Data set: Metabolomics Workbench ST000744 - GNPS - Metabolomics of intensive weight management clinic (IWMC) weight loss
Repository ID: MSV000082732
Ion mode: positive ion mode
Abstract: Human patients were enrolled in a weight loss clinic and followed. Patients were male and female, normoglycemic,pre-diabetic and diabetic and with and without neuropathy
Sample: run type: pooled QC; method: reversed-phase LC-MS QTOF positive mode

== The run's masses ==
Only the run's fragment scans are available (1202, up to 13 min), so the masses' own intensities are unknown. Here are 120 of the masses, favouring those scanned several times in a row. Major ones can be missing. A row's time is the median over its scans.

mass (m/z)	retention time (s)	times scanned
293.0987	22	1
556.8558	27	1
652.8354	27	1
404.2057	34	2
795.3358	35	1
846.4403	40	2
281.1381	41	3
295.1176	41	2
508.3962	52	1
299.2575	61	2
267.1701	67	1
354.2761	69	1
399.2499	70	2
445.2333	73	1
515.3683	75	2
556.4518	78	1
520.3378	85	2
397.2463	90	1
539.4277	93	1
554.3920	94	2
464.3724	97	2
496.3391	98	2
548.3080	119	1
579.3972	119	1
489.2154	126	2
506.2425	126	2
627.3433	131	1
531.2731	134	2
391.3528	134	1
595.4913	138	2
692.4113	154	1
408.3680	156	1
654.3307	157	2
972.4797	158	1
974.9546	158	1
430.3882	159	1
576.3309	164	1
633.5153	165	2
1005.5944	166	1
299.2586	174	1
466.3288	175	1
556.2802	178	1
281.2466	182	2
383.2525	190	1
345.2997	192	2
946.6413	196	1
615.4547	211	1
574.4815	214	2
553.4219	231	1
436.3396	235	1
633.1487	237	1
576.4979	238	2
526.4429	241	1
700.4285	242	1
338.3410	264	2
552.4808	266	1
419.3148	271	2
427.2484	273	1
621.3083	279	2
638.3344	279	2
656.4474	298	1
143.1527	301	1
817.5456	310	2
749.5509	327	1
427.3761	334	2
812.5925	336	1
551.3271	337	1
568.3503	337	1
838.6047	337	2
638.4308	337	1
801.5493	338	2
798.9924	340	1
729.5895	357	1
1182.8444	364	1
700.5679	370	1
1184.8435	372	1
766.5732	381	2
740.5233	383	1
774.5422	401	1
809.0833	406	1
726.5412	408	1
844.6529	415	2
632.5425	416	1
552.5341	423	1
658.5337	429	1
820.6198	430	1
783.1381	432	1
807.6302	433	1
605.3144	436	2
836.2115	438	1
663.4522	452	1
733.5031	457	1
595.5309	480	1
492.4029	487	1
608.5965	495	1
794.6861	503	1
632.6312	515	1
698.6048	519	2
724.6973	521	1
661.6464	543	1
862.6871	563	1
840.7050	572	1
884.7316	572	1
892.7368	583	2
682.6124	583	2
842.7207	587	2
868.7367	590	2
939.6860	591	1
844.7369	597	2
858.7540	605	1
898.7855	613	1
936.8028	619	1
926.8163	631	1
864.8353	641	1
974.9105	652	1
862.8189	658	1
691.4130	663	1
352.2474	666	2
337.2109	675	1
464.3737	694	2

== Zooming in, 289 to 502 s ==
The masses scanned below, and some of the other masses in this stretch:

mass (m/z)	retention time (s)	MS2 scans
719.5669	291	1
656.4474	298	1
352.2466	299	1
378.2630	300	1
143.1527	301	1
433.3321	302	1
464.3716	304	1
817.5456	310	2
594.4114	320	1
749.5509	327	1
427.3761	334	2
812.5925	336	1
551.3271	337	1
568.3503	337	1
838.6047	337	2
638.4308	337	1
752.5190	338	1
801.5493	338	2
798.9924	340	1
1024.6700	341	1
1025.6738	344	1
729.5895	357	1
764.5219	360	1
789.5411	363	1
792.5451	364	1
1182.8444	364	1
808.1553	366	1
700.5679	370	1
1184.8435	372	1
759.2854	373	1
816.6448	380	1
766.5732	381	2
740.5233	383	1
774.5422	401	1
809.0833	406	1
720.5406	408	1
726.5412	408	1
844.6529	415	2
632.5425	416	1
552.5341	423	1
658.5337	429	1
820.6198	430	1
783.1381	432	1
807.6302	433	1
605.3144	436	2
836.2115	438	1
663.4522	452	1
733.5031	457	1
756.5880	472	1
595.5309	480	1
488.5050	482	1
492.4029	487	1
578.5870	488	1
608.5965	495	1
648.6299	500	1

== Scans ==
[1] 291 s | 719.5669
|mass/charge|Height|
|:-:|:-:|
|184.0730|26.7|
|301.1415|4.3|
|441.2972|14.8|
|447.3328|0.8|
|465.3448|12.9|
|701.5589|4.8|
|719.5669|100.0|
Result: Mass differences fit H2O to 701.5589. Formula candidates: C39H80N2O7P+, score 0.72. The first would be C39H79N2O7P as [M+H]+. Under C39H80N2O7P+: fragment formulas: 701.5589 C39H78N2O6P+, 465.3448 C23H50N2O5P+, 441.2972 C21H46O7P+, 184.0730 C5H15NO4P+. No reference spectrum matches.

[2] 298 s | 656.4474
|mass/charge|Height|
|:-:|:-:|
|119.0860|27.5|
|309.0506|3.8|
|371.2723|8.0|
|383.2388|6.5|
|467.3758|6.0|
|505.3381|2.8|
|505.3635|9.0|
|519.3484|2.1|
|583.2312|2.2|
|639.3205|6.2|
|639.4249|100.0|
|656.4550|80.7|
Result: Mass differences fit NH3 to 639.4249. Fragments with one fitting formula: 119.0860 C9H11+. No formula scored well. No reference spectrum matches.

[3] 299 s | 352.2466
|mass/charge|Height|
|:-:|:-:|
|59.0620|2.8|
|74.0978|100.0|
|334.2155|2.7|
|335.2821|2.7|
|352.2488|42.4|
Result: Ion formula C20H34NO4+; adduct and structure open. A better scan would help confirm this.

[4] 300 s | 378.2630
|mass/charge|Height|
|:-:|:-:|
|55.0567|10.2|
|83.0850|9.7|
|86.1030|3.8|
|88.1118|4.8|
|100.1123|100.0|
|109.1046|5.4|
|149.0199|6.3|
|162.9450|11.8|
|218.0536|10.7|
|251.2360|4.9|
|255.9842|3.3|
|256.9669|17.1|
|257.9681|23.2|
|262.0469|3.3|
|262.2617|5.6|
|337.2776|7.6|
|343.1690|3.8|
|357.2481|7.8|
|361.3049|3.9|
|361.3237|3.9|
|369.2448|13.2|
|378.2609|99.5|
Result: C22H36NO4+; most likely C22H35NO4 as [M+H]+. No structure assigned.
Peaks: 83.0850 C6H11+; 88.1118 C5H14N+; 100.1123 C6H14N+; 251.2360 C17H31O+ (C5H5NO3 lost); 378.2609 C22H36NO4+ (precursor)

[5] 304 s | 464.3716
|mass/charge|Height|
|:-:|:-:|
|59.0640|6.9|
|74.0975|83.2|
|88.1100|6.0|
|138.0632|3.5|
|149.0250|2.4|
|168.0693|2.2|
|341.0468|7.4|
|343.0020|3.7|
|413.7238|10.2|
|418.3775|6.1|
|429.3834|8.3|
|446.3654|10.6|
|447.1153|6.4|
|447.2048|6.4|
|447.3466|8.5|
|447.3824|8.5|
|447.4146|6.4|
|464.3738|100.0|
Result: Mass differences fit NH3 to 447.3466. Formula candidates: C28H50NO4+, score 0.50. Under C28H50NO4+: fragments: 447.3466 C28H47O4+, 446.3654 C28H48NO3+. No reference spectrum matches.

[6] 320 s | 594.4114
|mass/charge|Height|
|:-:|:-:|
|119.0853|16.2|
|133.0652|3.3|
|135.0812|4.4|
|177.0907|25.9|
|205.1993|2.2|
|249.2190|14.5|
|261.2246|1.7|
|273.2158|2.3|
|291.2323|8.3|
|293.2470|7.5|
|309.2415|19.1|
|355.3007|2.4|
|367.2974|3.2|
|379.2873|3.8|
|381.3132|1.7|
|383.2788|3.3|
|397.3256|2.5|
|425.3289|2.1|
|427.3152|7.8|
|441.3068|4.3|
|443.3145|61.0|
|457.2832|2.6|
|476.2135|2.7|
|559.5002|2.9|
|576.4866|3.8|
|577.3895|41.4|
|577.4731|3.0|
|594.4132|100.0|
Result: Fragments with one fitting formula: 135.0812 C9H11O+, 119.0853 C9H11+. No formula scored well. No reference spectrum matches.

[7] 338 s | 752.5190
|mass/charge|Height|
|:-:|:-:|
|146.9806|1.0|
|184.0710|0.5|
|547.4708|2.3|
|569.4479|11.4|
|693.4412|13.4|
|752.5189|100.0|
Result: Ion formula C40H76NNaO8P+; adduct and structure open.

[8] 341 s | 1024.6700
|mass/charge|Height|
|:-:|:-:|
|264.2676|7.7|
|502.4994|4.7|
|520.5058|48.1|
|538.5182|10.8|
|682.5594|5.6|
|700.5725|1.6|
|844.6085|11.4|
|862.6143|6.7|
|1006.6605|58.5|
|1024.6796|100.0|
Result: C52H98NO18+; most likely C52H97NO18 as [M+H]+. No structure assigned.
Candidates for C52H97NO18 [M+H]+, with the chance of each: 27% CCCCCCCCCCCCCC=CC(O)C(COC1OC(CO)C(OC2OC(CO)C(OC3OC(CO)C(O)C(O)C3O)C(O)C2O)C(O)C1O)NC(=O)CCCCCCCCCCCCCCC; 7% iGb3Cer d18:1/16:0, CCCCCCCCCCCCCC=CC(O)C(COC1OC(CO)C(OC2OC(CO)C(O)C(OC3OC(CO)C(O)C(O)C3O)C2O)C(O)C1O)NC(=O)CCCCCCCCCCCCCCC; 4% CCCCCCCCCCCCCC=CC(O)C(COC1OC(COC2OC(COC3OC(CO)C(O)C(O)C3O)C(O)C(O)C2O)C(O)C(O)C1O)NC(=O)CCCCCCCCCCCCCCC; 62% not listed
Peaks: 264.2676 C18H34N+; 502.4994 C34H64NO+; 682.5594 C40H76NO7+; 862.6143 C42H88NO16+ (C10H10O2 lost); 1006.6605 C52H96NO17+ (H2O lost); 1024.6796 C52H98NO18+ (precursor)

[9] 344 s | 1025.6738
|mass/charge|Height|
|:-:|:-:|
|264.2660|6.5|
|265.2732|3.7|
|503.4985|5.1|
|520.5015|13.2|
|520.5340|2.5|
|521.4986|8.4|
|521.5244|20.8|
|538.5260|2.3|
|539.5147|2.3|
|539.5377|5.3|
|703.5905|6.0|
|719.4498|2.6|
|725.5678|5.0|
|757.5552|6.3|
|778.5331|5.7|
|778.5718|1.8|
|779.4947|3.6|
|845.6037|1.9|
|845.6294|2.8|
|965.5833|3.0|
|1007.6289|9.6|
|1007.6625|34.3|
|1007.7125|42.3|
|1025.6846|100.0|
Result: Tentative composition C52H98NO18+. The selected precursor is its M+1 isotope peak.

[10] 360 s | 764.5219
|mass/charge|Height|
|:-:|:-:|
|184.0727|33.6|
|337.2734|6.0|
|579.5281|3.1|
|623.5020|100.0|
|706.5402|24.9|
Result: Ion formula C43H75NO8P+; adduct and structure open.

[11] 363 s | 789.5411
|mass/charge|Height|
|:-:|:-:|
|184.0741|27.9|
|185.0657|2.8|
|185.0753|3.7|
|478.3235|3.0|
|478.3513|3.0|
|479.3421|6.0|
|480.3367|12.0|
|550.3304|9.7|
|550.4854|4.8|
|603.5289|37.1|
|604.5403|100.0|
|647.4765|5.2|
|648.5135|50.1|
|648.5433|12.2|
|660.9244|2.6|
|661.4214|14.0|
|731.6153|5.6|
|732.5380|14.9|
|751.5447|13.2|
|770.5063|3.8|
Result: Tentative composition C46H78O8P+. Another ion of the same compound would help confirm this.
Peaks: 480.3367 C28H49O4P+•; 604.5403 C39H72O4+•; 647.4765 C39H68O5P+ (C7H10O3 lost); 661.4214 C38H62O7P+ (C8H16O lost)

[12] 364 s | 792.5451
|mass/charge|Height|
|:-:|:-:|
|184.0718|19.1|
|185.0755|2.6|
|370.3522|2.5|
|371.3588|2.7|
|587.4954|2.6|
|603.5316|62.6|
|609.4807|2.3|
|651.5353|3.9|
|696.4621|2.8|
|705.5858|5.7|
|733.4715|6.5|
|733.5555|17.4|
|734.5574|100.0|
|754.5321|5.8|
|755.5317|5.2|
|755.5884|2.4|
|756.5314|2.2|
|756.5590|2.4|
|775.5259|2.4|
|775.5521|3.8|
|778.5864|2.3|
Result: Tentative composition C43H80NNaO8P+.

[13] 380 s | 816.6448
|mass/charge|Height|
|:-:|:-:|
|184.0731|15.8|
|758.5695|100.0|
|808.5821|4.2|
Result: C46H91NO8P+; most likely C46H90NO8P as [M+H]+. No structure assigned.
Peaks: 184.0731 C5H15NO4P+; 758.5695 C42H81NO8P+ (C4H10 lost)

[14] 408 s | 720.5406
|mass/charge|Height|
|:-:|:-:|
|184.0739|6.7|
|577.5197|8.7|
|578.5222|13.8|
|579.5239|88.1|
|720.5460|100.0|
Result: Tentative composition C39H77NO8P+. The selected precursor is its M+2 isotope peak.

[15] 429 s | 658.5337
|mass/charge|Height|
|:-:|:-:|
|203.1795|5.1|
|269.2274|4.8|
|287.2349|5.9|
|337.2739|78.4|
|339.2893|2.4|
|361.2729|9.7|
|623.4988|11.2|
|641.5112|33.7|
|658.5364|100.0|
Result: Tentative composition C41H72NO5+.
Peaks: 203.1795 C15H23+; 269.2274 C20H29+; 337.2739 C21H37O3+; 361.2729 C23H37O3+; 641.5112 C41H69O5+ (NH3 lost); 658.5364 C41H72NO5+ (precursor)

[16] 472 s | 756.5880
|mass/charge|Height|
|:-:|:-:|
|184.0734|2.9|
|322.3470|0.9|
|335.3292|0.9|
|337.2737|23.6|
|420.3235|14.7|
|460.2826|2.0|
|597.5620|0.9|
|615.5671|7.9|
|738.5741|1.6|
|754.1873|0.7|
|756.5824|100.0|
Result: Mass differences fit C2H8NO4P to 615.5671. Formula candidates: C50H78NO4+, score 0.21; C41H84NNaO7P+, score 0.10. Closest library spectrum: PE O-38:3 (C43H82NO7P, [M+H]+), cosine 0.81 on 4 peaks; too weak to name it.

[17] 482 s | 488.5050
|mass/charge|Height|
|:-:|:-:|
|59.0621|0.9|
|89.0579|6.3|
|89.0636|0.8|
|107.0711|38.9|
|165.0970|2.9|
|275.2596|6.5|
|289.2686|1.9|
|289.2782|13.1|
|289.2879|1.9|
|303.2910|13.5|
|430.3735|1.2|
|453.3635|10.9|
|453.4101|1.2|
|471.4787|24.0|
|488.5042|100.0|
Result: Mass differences fit NH3 to 471.4787. Fragments with one fitting formula: 107.0711 C4H11O3+. No formula scored well. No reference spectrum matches.

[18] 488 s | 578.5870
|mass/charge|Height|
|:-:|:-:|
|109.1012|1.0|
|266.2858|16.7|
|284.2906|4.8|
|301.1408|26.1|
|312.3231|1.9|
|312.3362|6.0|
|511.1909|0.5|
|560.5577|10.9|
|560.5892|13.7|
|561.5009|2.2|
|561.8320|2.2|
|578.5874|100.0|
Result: Ion formula C38H76NO2+; adduct and structure open. A better scan would help confirm this.

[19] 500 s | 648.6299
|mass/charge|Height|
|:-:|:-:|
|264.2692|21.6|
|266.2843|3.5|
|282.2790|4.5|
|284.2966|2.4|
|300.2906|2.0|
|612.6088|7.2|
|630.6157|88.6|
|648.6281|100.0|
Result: Tentatively the lipid Cer 42:2;O2 (C42H81NO3, [M+H]+).
Peaks: 264.2692 C18H34N+; 282.2790 C18H36NO+; 612.6088 C42H78NO+ (2 H2O lost); 630.6157 C42H80NO2+ (H2O lost); 648.6281 C42H82NO3+ (precursor)

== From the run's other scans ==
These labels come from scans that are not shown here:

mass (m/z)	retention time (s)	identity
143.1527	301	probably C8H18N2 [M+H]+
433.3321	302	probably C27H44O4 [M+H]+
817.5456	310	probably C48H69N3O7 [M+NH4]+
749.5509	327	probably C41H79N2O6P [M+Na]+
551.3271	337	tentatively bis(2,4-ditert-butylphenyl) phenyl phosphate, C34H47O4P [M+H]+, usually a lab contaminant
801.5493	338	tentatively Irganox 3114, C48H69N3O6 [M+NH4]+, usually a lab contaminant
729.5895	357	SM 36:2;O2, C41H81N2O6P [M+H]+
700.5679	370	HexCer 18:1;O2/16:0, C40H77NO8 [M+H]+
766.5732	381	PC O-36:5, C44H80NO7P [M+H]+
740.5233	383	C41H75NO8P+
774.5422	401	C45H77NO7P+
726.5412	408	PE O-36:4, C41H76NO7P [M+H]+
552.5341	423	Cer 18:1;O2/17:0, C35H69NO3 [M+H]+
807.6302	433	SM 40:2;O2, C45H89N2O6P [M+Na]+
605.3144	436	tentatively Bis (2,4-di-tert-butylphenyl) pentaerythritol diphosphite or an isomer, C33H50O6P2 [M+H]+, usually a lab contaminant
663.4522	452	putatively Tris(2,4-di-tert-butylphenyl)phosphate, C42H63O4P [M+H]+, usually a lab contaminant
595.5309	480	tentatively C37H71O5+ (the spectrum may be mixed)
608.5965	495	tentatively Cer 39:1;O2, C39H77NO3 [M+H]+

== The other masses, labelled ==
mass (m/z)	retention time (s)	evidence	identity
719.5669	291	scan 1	unknown
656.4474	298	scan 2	unknown
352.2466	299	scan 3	probably C20H34NO4+
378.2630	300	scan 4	probably C22H35NO4 [M+H]+
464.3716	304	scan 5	unknown
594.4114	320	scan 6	unknown
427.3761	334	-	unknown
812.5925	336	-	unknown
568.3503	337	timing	probably [M+NH4]+ of the molecule that gives 551.3271 (tentatively bis(2,4-ditert-butylphenyl) phenyl phosphate), usually a lab contaminant
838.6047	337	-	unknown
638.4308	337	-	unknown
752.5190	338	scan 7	C40H76NNaO8P+
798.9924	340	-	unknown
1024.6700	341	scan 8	probably C52H97NO18 [M+H]+
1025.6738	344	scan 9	perhaps an isotope peak of C52H98NO18+
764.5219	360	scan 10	probably C43H75NO8P+
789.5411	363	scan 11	tentatively C46H78O8P+
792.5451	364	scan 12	tentatively C43H80NNaO8P+
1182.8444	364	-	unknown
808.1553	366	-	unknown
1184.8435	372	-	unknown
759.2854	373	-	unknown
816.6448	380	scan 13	probably C46H90NO8P [M+H]+
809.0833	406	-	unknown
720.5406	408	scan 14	perhaps an isotope peak of C39H77NO8P+
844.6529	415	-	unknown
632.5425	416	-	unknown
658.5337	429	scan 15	tentatively C41H72NO5+
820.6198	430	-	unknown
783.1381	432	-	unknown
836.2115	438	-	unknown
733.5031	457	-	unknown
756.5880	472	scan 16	unknown
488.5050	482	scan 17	unknown
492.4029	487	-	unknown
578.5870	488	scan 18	probably C38H76NO2+
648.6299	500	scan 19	tentatively Cer 42:2;O2, C42H81NO3 [M+H]+

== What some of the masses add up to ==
- At 337 s, 2 masses probably come from one molecule, tentatively bis(2,4-ditert-butylphenyl) phenyl phosphate (C34H47O4P), usually a lab contaminant: 551.3271 [M+H]+ and 568.3503 [M+NH4]+.